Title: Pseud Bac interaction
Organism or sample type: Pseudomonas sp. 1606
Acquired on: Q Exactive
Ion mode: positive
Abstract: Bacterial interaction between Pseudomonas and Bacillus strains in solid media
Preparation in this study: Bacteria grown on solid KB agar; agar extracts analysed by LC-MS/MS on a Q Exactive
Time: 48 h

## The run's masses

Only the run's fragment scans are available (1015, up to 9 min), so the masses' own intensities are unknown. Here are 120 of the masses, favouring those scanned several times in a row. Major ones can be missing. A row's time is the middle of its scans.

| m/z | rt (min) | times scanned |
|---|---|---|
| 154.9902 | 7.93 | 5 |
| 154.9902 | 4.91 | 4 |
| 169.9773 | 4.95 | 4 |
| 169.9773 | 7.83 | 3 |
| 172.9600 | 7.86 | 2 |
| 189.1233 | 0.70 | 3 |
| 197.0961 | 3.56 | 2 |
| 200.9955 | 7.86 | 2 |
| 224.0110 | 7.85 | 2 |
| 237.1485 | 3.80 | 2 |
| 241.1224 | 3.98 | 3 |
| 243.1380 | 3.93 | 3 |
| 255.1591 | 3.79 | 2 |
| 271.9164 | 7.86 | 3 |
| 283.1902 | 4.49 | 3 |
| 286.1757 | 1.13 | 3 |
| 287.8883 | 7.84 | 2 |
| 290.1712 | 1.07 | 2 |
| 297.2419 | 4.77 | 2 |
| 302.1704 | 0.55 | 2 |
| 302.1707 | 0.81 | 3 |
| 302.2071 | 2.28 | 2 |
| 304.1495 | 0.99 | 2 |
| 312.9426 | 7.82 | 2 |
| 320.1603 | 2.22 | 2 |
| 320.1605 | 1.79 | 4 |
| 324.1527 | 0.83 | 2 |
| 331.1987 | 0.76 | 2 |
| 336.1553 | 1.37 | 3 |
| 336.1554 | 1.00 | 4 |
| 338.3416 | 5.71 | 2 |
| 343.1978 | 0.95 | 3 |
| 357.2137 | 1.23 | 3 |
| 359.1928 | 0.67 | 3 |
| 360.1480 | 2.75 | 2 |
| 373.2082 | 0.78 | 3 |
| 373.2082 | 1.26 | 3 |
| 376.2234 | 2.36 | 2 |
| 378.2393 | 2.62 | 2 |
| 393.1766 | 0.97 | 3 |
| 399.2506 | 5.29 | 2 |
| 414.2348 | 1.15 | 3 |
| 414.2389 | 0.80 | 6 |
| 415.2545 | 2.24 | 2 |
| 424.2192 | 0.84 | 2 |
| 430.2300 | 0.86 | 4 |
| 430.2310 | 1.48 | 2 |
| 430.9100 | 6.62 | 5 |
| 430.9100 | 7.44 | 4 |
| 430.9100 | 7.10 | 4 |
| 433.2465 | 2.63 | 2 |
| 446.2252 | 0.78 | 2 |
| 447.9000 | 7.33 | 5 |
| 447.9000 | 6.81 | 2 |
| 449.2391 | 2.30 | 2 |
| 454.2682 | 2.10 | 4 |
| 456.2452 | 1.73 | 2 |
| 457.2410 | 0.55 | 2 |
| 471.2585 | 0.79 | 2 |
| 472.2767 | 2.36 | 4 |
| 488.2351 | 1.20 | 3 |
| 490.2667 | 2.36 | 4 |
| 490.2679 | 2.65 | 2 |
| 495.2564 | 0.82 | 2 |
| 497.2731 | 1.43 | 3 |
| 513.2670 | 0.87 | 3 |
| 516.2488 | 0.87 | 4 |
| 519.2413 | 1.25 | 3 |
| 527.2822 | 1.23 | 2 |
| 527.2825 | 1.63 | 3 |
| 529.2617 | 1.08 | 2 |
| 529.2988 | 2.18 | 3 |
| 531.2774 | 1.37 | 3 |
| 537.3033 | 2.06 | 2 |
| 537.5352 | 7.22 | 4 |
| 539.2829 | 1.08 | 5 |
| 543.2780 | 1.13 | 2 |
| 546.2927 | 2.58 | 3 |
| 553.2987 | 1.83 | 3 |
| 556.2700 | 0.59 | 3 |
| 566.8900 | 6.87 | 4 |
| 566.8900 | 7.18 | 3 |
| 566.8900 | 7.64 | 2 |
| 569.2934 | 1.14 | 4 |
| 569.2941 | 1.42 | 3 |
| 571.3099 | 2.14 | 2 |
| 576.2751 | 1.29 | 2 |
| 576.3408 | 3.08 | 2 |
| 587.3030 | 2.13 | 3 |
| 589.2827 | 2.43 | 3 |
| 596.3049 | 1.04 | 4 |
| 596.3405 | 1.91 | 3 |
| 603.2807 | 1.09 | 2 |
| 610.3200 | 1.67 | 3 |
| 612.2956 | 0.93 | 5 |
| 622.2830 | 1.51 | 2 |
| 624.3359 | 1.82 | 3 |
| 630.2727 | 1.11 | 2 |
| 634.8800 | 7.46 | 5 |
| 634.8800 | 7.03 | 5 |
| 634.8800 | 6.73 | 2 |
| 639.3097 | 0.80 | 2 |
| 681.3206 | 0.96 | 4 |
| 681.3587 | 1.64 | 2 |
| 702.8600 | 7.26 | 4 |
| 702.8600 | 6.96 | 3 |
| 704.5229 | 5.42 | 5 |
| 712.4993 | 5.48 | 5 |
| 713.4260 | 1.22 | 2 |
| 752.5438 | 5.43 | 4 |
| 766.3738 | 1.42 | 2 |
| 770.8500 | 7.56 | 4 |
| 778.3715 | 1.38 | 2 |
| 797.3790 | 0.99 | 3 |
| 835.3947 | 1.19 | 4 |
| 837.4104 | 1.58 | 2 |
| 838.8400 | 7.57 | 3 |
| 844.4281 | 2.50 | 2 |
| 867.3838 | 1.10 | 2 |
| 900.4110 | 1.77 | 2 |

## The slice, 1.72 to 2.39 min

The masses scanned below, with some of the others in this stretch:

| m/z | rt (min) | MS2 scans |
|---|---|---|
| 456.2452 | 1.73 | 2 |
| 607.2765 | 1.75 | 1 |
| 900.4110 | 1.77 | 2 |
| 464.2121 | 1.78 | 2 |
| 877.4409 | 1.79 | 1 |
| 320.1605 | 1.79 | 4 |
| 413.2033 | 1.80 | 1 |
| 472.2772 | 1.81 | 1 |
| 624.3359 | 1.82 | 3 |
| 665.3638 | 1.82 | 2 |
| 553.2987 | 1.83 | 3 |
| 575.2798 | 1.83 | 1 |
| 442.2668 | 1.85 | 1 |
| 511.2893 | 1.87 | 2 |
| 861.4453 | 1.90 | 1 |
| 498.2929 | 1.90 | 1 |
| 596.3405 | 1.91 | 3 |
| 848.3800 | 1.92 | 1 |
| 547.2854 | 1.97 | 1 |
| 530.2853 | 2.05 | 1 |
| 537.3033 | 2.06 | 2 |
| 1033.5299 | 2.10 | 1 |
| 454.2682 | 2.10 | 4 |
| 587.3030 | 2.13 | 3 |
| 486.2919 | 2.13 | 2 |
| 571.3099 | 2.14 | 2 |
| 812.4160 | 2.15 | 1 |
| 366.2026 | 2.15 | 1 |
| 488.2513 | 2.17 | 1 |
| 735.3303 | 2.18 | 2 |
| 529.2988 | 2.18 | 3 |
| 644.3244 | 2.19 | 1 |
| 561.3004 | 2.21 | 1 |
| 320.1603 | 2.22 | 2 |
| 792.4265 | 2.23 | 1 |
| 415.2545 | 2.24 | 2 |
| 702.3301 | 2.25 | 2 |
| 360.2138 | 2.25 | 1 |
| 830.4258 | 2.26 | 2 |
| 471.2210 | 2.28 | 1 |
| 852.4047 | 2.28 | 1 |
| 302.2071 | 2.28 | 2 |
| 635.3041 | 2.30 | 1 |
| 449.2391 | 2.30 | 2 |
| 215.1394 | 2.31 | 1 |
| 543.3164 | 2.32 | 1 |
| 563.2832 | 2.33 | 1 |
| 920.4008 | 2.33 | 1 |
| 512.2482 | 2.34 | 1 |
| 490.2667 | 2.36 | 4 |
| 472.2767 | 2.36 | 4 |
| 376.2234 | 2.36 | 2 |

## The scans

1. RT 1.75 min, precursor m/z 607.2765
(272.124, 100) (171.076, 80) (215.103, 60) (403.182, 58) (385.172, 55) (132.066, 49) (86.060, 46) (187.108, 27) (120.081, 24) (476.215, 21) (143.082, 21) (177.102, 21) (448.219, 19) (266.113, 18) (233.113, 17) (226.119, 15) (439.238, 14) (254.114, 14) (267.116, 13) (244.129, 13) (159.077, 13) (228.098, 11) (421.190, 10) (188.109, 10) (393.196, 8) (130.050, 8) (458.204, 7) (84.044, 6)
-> Low-mass fragments fit 171.076 C7H11N2O3+, 159.077 C6H11N2O3+, 143.082 C6H11N2O2+, 132.066 C5H10NO3+, 130.050 C5H8NO3+, 120.081 C8H10N+, 86.060 C4H8NO+, 84.044 C4H6NO+. Candidate ion formulas, none certain: C32H39N4O8+, score 0.30.

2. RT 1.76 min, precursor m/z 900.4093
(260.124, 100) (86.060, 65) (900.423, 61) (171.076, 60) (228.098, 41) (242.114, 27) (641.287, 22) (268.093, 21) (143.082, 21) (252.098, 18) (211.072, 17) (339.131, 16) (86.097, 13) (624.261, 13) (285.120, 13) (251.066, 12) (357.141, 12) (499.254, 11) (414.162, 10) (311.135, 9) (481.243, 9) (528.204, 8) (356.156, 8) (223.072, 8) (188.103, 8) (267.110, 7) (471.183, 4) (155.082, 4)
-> Low-mass fragments fit 171.076 C7H11N2O3+, 143.082 C6H11N2O2+, 86.097 C5H12N+, 86.060 C4H8NO+.

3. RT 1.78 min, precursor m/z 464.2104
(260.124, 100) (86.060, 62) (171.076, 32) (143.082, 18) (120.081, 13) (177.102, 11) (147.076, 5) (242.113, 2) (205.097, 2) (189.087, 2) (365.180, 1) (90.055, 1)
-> Low-mass fragments fit 171.076 C7H11N2O3+, 147.076 C5H11N2O3+, 143.082 C6H11N2O2+, 120.081 C8H10N+, 86.060 C4H8NO+.

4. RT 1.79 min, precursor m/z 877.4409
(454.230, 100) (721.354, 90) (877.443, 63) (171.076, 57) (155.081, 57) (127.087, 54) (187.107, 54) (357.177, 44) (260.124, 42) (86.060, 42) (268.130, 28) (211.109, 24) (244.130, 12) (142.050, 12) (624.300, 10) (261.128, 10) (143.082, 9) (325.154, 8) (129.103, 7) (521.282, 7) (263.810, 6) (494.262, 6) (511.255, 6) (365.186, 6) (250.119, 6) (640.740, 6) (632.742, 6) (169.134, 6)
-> Tentative composition C39H61N10O13+. (p = 0.54).
Peak formulas, by exact mass: 86.060 C4H8NO+ | 127.087 C6H11N2O+ | 129.103 C6H13N2O+ | 142.050 C6H8NO3+ | 143.082 C6H11N2O2+ | 155.081 C7H11N2O2+ | 169.134 C9H17N2O+ | 171.076 C7H11N2O3+ | 187.107 C8H15N2O3+ | 211.109 C10H15N2O3+ | 250.119 C12H16N3O3+ | 260.124 C10H18N3O5+ | 877.443 precursor

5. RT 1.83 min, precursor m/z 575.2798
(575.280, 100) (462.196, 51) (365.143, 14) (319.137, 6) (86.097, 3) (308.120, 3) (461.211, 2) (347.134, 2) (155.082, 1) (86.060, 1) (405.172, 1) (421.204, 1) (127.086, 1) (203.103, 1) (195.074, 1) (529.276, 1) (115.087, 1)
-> Tentative composition C25H40N6NaO8+. (p = 0.78).
Peak formulas, by exact mass: 86.097 C5H12N+ | 308.120 C9H18N5O7+ | 365.143 C14H22N4NaO6+ | 462.196 C19H29N5NaO7+ | 575.280 precursor

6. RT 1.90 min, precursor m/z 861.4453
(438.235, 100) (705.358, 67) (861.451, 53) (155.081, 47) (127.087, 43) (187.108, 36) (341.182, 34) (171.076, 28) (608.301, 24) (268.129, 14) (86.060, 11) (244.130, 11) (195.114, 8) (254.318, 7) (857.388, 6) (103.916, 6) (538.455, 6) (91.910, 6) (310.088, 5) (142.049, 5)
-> Low-mass fragments fit 171.076 C7H11N2O3+, 155.081 C7H11N2O2+, 127.087 C6H11N2O+, 86.060 C4H8NO+.

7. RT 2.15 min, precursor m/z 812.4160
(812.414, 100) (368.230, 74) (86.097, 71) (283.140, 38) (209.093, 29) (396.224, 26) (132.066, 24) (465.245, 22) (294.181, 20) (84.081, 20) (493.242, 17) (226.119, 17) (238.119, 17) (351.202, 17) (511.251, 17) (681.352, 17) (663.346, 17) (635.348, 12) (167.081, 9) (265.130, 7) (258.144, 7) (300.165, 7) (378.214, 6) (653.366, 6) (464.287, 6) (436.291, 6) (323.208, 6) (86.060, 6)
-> Low-mass fragments fit 167.081 C8H11N2O2+, 132.066 C5H10NO3+, 86.097 C5H12N+, 86.060 C4H8NO+, 84.081 C5H10N+.

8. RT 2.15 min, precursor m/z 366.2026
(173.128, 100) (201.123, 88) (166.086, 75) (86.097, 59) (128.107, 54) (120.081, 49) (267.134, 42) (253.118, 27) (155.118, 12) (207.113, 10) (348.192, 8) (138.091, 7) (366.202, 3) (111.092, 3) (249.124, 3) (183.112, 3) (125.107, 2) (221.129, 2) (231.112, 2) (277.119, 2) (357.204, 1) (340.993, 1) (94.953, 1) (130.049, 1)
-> Likely formula C18H27N3O5 ([M+H]+, ion C18H28N3O5+). (p = 0.98). Class: Polypeptides.
Peak formulas, by exact mass: 86.097 C5H12N+ | 120.081 C8H10N+ | 128.107 C7H14NO+ | 138.091 C8H12NO+ | 155.118 C8H15N2O+ | 166.086 C9H12NO2+ | 173.128 C8H17N2O2+ | 201.123 C9H17N2O3+ | 207.113 C11H15N2O2+ | 253.118 C12H17N2O4+ | 267.134 C13H19N2O4+ (loss of C5H9NO) | 348.192 C18H26N3O4+ (loss of H2O) | 366.202 precursor
Structure candidates for C18H27N3O5 [M+H]+, most likely first: Val-Thr-Phe, CC(C)C(N)C(=O)NC(C(=O)NC(Cc1ccccc1)C(=O)O)C(C)O, p=0.44 | not listed, p=0.56

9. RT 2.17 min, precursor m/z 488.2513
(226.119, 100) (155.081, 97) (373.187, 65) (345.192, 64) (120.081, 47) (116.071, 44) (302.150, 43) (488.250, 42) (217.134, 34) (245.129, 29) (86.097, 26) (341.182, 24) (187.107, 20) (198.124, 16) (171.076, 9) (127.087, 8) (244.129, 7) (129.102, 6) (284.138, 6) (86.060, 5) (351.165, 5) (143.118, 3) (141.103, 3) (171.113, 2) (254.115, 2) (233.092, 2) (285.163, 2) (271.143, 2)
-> Likely formula C24H33N5O6 ([M+H]+, ion C24H34N5O6+). (p = 1.00). Class: Polypeptides.
Peak formulas, by exact mass: 86.060 C4H8NO+ | 86.097 C5H12N+ | 116.071 C5H10NO2+ | 120.081 C8H10N+ | 127.087 C6H11N2O+ | 129.102 C6H13N2O+ | 155.081 C7H11N2O2+ | 171.076 C7H11N2O3+ | 187.107 C8H15N2O3+ | 198.124 C9H16N3O2+ | 217.134 C13H17N2O+ | 226.119 C10H16N3O3+ | 244.129 C10H18N3O4+ | 245.129 C14H17N2O2+ | 284.138 C16H18N3O2+ | 302.150 C16H20N3O3+ | 341.182 C15H25N4O5+ | 345.192 C18H25N4O3+ | 373.187 C19H25N4O4+ | 488.250 precursor
Structure candidates for C24H33N5O6 [M+H]+, most likely first: CC(NC(=O)CNC(=O)C1CCCN1C(=O)C(N)Cc1ccccc1)C(=O)N1CCCC1C(=O)O (in silico), p=0.16 | not listed, p=0.84

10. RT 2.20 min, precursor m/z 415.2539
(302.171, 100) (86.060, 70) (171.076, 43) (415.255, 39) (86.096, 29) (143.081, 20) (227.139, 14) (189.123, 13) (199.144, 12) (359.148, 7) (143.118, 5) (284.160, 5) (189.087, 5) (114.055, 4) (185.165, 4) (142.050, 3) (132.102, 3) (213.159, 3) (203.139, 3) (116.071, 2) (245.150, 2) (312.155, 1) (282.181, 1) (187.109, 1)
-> Likely formula C19H34N4O6 ([M+H]+, ion C19H35N4O6+). (p = 1.00). Class: Carboxylic acids and derivatives.
Peak formulas, by exact mass: 86.060 C4H8NO+ | 86.096 C5H12N+ | 114.055 C5H8NO2+ | 143.081 C6H11N2O2+ | 143.118 C7H15N2O+ | 171.076 C7H11N2O3+ | 189.087 C7H13N2O4+ | 189.123 C8H17N2O3+ | 199.144 C10H19N2O2+ | 227.139 C11H19N2O3+ | 284.160 C13H22N3O4+ | 302.171 C13H24N3O5+ | 415.255 precursor

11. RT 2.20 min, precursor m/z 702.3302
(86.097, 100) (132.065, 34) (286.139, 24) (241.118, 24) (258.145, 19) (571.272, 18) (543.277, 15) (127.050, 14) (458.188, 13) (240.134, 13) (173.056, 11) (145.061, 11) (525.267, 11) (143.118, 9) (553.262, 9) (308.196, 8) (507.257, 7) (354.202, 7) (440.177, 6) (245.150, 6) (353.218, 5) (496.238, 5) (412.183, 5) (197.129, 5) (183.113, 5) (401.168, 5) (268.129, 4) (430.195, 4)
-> Likely formula C29H47N7O13 ([M+H]+, ion C29H48N7O13+). (p = 0.97). Class: Carboxylic acids and derivatives.
Peak formulas, by exact mass: 86.097 C5H12N+ | 127.050 C5H7N2O2+ | 132.065 C5H10NO3+ | 143.118 C7H15N2O+ | 145.061 C5H9N2O3+ | 173.056 C6H9N2O4+ | 183.113 C9H15N2O2+ | 197.129 C10H17N2O2+ | 240.134 C11H18N3O3+ | 241.118 C11H17N2O4+ | 245.150 C11H21N2O4+ | 258.145 C11H20N3O4+ | 268.129 C12H18N3O4+ | 286.139 C12H20N3O5+ | 354.202 C17H28N3O5+ | 401.168 C16H25N4O8+ | 571.272 C24H39N6O10+

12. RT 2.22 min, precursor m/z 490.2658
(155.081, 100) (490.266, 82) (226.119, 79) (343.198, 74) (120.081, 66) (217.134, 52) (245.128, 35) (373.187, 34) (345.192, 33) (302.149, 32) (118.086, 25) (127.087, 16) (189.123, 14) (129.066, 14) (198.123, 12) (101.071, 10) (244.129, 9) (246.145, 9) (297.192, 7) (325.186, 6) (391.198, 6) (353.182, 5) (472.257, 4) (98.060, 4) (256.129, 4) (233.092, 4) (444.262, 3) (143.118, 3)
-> Likely formula C24H35N5O6 ([M+H]+, ion C24H36N5O6+). (p = 1.00). Class: Polypeptides.
Peak formulas, by exact mass: 98.060 C5H8NO+ | 101.071 C4H9N2O+ | 118.086 C5H12NO2+ | 120.081 C8H10N+ | 127.087 C6H11N2O+ | 129.066 C5H9N2O2+ | 155.081 C7H11N2O2+ | 189.123 C8H17N2O3+ | 198.123 C9H16N3O2+ | 217.134 C13H17N2O+ | 226.119 C10H16N3O3+ | 244.129 C10H18N3O4+ | 245.128 C14H17N2O2+ | 246.145 C10H20N3O4+ | 297.192 C14H25N4O3+ | 302.149 C16H20N3O3+ | 325.186 C15H25N4O4+ | 343.198 C15H27N4O5+ | 345.192 C18H25N4O3+ | 353.182 C16H25N4O5+ | 373.187 C19H25N4O4+ | 391.198 C19H27N4O5+ (loss of C5H9NO) | 472.257 C24H34N5O5+ (loss of H2O) | 490.266 precursor
Structure candidates for C24H35N5O6 [M+H]+, most likely first: CC(NC(=O)CNC(=O)C1CCCN1C(=O)C(N)Cc1ccccc1)C(=O)NC(C(=O)O)C(C)C (in silico), p=0.22 | not listed, p=0.78

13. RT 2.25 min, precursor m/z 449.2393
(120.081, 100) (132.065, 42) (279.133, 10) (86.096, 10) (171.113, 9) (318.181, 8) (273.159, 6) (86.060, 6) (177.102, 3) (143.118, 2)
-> Likely formula C22H32N4O6 ([M+H]+, ion C22H33N4O6+). (p = 1.00). Class: Carboxylic acids and derivatives.
Peak formulas, by exact mass: 86.060 C4H8NO+ | 86.096 C5H12N+ | 120.081 C8H10N+ | 132.065 C5H10NO3+ | 171.113 C8H15N2O2+ | 273.159 C16H21N2O2+ | 279.133 C14H19N2O4+ | 318.181 C17H24N3O3+
Structure candidates for C22H32N4O6 [M+H]+, most likely first: CC(C)CC(N)C(=O)NCC(=O)NC(Cc1ccccc1)C(=O)N1CC(O)CC1C(=O)O (in silico), p=0.17 | not listed, p=0.83

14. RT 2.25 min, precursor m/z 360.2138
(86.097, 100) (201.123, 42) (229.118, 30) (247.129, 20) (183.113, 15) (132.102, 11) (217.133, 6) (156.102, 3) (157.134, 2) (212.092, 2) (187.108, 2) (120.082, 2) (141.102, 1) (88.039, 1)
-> Likely formula C16H29N3O6 ([M+H]+, ion C16H30N3O6+). (p = 1.00).
Peak formulas, by exact mass: 86.097 C5H12N+ | 132.102 C6H14NO2+ | 183.113 C9H15N2O2+ | 201.123 C9H17N2O3+ | 217.133 C13H17N2O+ | 229.118 C10H17N2O4+ | 247.129 C10H19N2O5+
Structure candidates for C16H29N3O6 [M+H]+, most likely first: Ile-Asp-Ile, CCC(C)C(N)C(=O)NC(CC(=O)O)C(=O)NC(C(=O)O)C(C)CC, p=0.13 | Leu-Asp-Ile, CCC(C)C(NC(=O)C(CC(=O)O)NC(=O)C(N)CC(C)C)C(=O)O, p=0.08 | Ile-Asp-Leu, CCC(C)C(N)C(=O)NC(CC(=O)O)C(=O)NC(CC(C)C)C(=O)O, p=0.06 | Leu-Asp-Leu, CC(C)CC(N)C(=O)NC(CC(=O)O)C(=O)NC(CC(C)C)C(=O)O, p=0.06 | not listed, p=0.67

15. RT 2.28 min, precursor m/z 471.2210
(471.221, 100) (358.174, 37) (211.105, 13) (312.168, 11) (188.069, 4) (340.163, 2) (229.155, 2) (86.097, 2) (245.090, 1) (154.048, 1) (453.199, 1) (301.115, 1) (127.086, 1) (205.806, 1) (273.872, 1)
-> Appears at about the same time as scan 13, and the two masses fit one molecule, C22H32N4O6, as [M+H]+ there and [M+Na]+ here. The ion is then C22H32N4NaO6+.
Peak formulas, by exact mass: 86.097 C5H12N+ | 188.069 C9H11NNaO2+ | 211.105 C8H16N2NaO3+ | 229.155 C11H21N2O3+ | 312.168 C16H23N3NaO2+ | 340.163 C17H23N3NaO3+ | 358.174 C17H25N3NaO4+ | 471.221 precursor

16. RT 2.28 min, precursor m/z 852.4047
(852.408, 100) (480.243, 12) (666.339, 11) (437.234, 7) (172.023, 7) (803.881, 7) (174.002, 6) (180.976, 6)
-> Tentative composition C35H59N9NaO14+. Another ion of the same compound would help confirm this. (p = 0.70).
Peak formulas, by exact mass: 172.023 C5H3N5NaO+ | 852.408 precursor

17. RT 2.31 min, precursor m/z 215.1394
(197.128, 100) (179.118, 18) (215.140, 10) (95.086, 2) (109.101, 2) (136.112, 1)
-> The ion is C10H19N2O3+. (p = 1.00). Class: Fatty Acyls.
Peak formulas, by exact mass: 179.118 C10H15N2O+ (loss of 2 H2O) | 197.128 C10H17N2O2+ (loss of H2O) | 215.140 precursor

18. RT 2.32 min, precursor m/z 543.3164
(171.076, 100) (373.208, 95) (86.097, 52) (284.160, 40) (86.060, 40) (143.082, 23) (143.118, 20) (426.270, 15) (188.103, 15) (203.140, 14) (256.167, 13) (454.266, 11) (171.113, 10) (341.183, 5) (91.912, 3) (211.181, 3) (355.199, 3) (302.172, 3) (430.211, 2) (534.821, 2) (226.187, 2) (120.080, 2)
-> Likely formula C24H42N6O8 ([M+H]+, ion C24H43N6O8+). (p = 0.98). Class: Carboxylic acids and derivatives.
Peak formulas, by exact mass: 86.060 C4H8NO+ | 86.097 C5H12N+ | 143.082 C6H11N2O2+ | 143.118 C7H15N2O+ | 171.076 C7H11N2O3+ | 171.113 C8H15N2O2+ | 188.103 C7H14N3O3+ | 203.140 C9H19N2O3+ | 256.167 C12H22N3O3+ | 284.160 C13H22N3O4+ | 341.183 C15H25N4O5+ | 373.208 C16H29N4O6+ | 426.270 C20H36N5O5+ | 454.266 C21H36N5O6+ (loss of C3H7NO2)

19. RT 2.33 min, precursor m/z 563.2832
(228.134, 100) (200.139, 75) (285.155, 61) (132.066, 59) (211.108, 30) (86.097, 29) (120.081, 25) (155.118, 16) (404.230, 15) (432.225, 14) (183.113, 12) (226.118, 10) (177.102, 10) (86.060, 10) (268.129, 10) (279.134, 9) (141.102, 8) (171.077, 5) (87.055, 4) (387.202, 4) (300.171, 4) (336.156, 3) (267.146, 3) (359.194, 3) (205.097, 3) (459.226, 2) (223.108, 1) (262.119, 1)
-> Likely formula C26H38N6O8 ([M+H]+, ion C26H39N6O8+). (p = 0.93). Class: Polypeptides.
Peak formulas, by exact mass: 86.060 C4H8NO+ | 86.097 C5H12N+ | 87.055 C3H7N2O+ | 120.081 C8H10N+ | 132.066 C5H10NO3+ | 141.102 C7H13N2O+ | 155.118 C8H15N2O+ | 171.077 C7H11N2O3+ | 177.102 C10H13N2O+ | 183.113 C9H15N2O2+ | 200.139 C9H18N3O2+ | 211.108 C10H15N2O3+ | 226.118 C10H16N3O3+ | 228.134 C10H18N3O3+ | 268.129 C12H18N3O4+ | 279.134 C14H19N2O4+ | 300.171 C17H22N3O2+ | 404.230 C20H30N5O4+ | 432.225 C21H30N5O5+
Structure candidates for C26H38N6O8 [M+H]+, most likely first: CC(C)CC(NC(=O)C(N)CC(N)=O)C(=O)NCC(=O)NC(Cc1ccccc1)C(=O)N1CC(O)CC1C(=O)O (in silico), p=0.13 | not listed, p=0.87

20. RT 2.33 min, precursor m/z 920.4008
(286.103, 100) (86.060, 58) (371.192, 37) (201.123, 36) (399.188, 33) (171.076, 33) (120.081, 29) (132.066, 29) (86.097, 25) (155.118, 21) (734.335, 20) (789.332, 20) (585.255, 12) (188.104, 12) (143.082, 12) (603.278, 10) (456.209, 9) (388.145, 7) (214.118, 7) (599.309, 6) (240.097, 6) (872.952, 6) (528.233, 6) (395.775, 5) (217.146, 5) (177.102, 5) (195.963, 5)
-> Low-mass fragments fit 171.076 C7H11N2O3+, 155.118 C8H15N2O+, 143.082 C6H11N2O2+, 132.066 C5H10NO3+, 120.081 C8H10N+, 86.097 C5H12N+, 86.060 C4H8NO+.

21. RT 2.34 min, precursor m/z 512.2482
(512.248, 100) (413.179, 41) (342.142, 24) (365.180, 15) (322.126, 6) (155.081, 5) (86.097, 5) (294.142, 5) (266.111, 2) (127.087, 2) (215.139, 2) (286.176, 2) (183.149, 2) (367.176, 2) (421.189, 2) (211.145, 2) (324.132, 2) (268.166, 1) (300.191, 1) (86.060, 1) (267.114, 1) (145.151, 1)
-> Comes out with scan 12, and together they fit one molecule, C24H35N5O6, as [M+H]+ there and [M+Na]+ here. That would make the ion C24H35N5NaO6+.
Peak formulas, by exact mass: 86.097 C5H12N+ | 127.087 C6H11N2O+ | 155.081 C7H11N2O2+ | 183.149 C10H19N2O+ | 215.139 C10H19N2O3+ | 266.111 C10H17N3NaO4+ | 286.176 C13H24N3O4+ | 322.126 C14H21NNaO6+ | 342.142 C16H21N3NaO4+ | 365.180 C15H26N4NaO5+ | 413.179 C19H26N4NaO5+ (loss of C5H9NO) | 512.248 precursor

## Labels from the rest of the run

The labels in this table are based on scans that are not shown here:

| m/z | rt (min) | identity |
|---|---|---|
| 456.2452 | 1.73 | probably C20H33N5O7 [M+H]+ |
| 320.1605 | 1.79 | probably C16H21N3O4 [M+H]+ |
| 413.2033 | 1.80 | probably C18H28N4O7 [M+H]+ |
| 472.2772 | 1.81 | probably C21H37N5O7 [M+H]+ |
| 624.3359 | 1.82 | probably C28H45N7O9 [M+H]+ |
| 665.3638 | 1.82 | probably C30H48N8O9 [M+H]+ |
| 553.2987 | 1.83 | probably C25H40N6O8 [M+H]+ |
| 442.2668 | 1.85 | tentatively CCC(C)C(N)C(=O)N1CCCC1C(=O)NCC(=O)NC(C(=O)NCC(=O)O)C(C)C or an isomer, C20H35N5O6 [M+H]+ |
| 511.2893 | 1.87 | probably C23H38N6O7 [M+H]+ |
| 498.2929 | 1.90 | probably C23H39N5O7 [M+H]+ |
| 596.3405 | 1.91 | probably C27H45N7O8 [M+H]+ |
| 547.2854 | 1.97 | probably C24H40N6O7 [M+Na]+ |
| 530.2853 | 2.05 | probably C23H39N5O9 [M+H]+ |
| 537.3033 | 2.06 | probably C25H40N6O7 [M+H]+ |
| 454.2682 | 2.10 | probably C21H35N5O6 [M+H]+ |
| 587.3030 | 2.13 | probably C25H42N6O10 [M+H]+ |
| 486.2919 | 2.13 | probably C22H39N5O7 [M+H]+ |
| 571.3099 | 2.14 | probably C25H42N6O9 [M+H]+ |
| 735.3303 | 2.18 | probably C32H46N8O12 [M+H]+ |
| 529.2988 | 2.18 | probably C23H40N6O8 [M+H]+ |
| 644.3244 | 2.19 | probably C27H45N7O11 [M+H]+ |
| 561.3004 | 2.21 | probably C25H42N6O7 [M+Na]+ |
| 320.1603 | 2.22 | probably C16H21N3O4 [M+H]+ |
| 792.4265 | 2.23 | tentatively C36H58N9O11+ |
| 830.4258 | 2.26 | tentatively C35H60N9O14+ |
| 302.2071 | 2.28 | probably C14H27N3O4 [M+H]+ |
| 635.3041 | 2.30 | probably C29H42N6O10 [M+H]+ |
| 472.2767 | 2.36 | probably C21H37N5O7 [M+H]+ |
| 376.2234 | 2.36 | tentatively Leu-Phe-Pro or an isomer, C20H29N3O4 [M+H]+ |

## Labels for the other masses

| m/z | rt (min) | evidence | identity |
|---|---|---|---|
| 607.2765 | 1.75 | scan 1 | no label |
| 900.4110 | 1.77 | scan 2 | no label |
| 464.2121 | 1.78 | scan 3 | no label |
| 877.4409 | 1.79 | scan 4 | tentatively C39H61N10O13+ |
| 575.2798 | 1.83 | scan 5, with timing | probably [M+Na]+ of the molecule that gives 553.2987 (C25H40N6O8) |
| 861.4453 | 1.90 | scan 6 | no label |
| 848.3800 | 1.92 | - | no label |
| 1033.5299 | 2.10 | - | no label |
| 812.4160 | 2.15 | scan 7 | no label |
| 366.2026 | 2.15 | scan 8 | probably C18H27N3O5 [M+H]+ |
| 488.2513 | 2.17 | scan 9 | probably C24H33N5O6 [M+H]+ |
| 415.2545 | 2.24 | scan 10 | probably C19H34N4O6 [M+H]+ |
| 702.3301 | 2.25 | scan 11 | probably C29H47N7O13 [M+H]+ |
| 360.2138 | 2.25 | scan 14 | probably C16H29N3O6 [M+H]+ |
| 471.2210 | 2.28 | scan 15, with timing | probably [M+Na]+ of the molecule that gives 449.2391 (C22H32N4O6) |
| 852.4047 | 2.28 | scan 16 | tentatively C35H59N9NaO14+ |
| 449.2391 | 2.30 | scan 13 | probably C22H32N4O6 [M+H]+ |
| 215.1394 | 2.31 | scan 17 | C10H19N2O3+ |
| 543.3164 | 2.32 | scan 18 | probably C24H42N6O8 [M+H]+ |
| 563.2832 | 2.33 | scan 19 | probably C26H38N6O8 [M+H]+ |
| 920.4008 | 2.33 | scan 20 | no label |
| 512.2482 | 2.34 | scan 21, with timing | probably [M+Na]+ of the molecule that gives 490.2667 (C24H35N5O6) |
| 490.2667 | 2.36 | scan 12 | probably C24H35N5O6 [M+H]+ |

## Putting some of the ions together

- At 1.83 min, 2 masses probably come from one molecule, C25H40N6O8: 553.2987 [M+H]+ and 575.2798 [M+Na]+.
- At 2.30 min, 2 masses probably come from one molecule, C22H32N4O6: 449.2391 [M+H]+ and 471.2210 [M+Na]+.
- At 2.36 min, 2 masses probably come from one molecule, C24H35N5O6: 490.2667 [M+H]+ and 512.2482 [M+Na]+.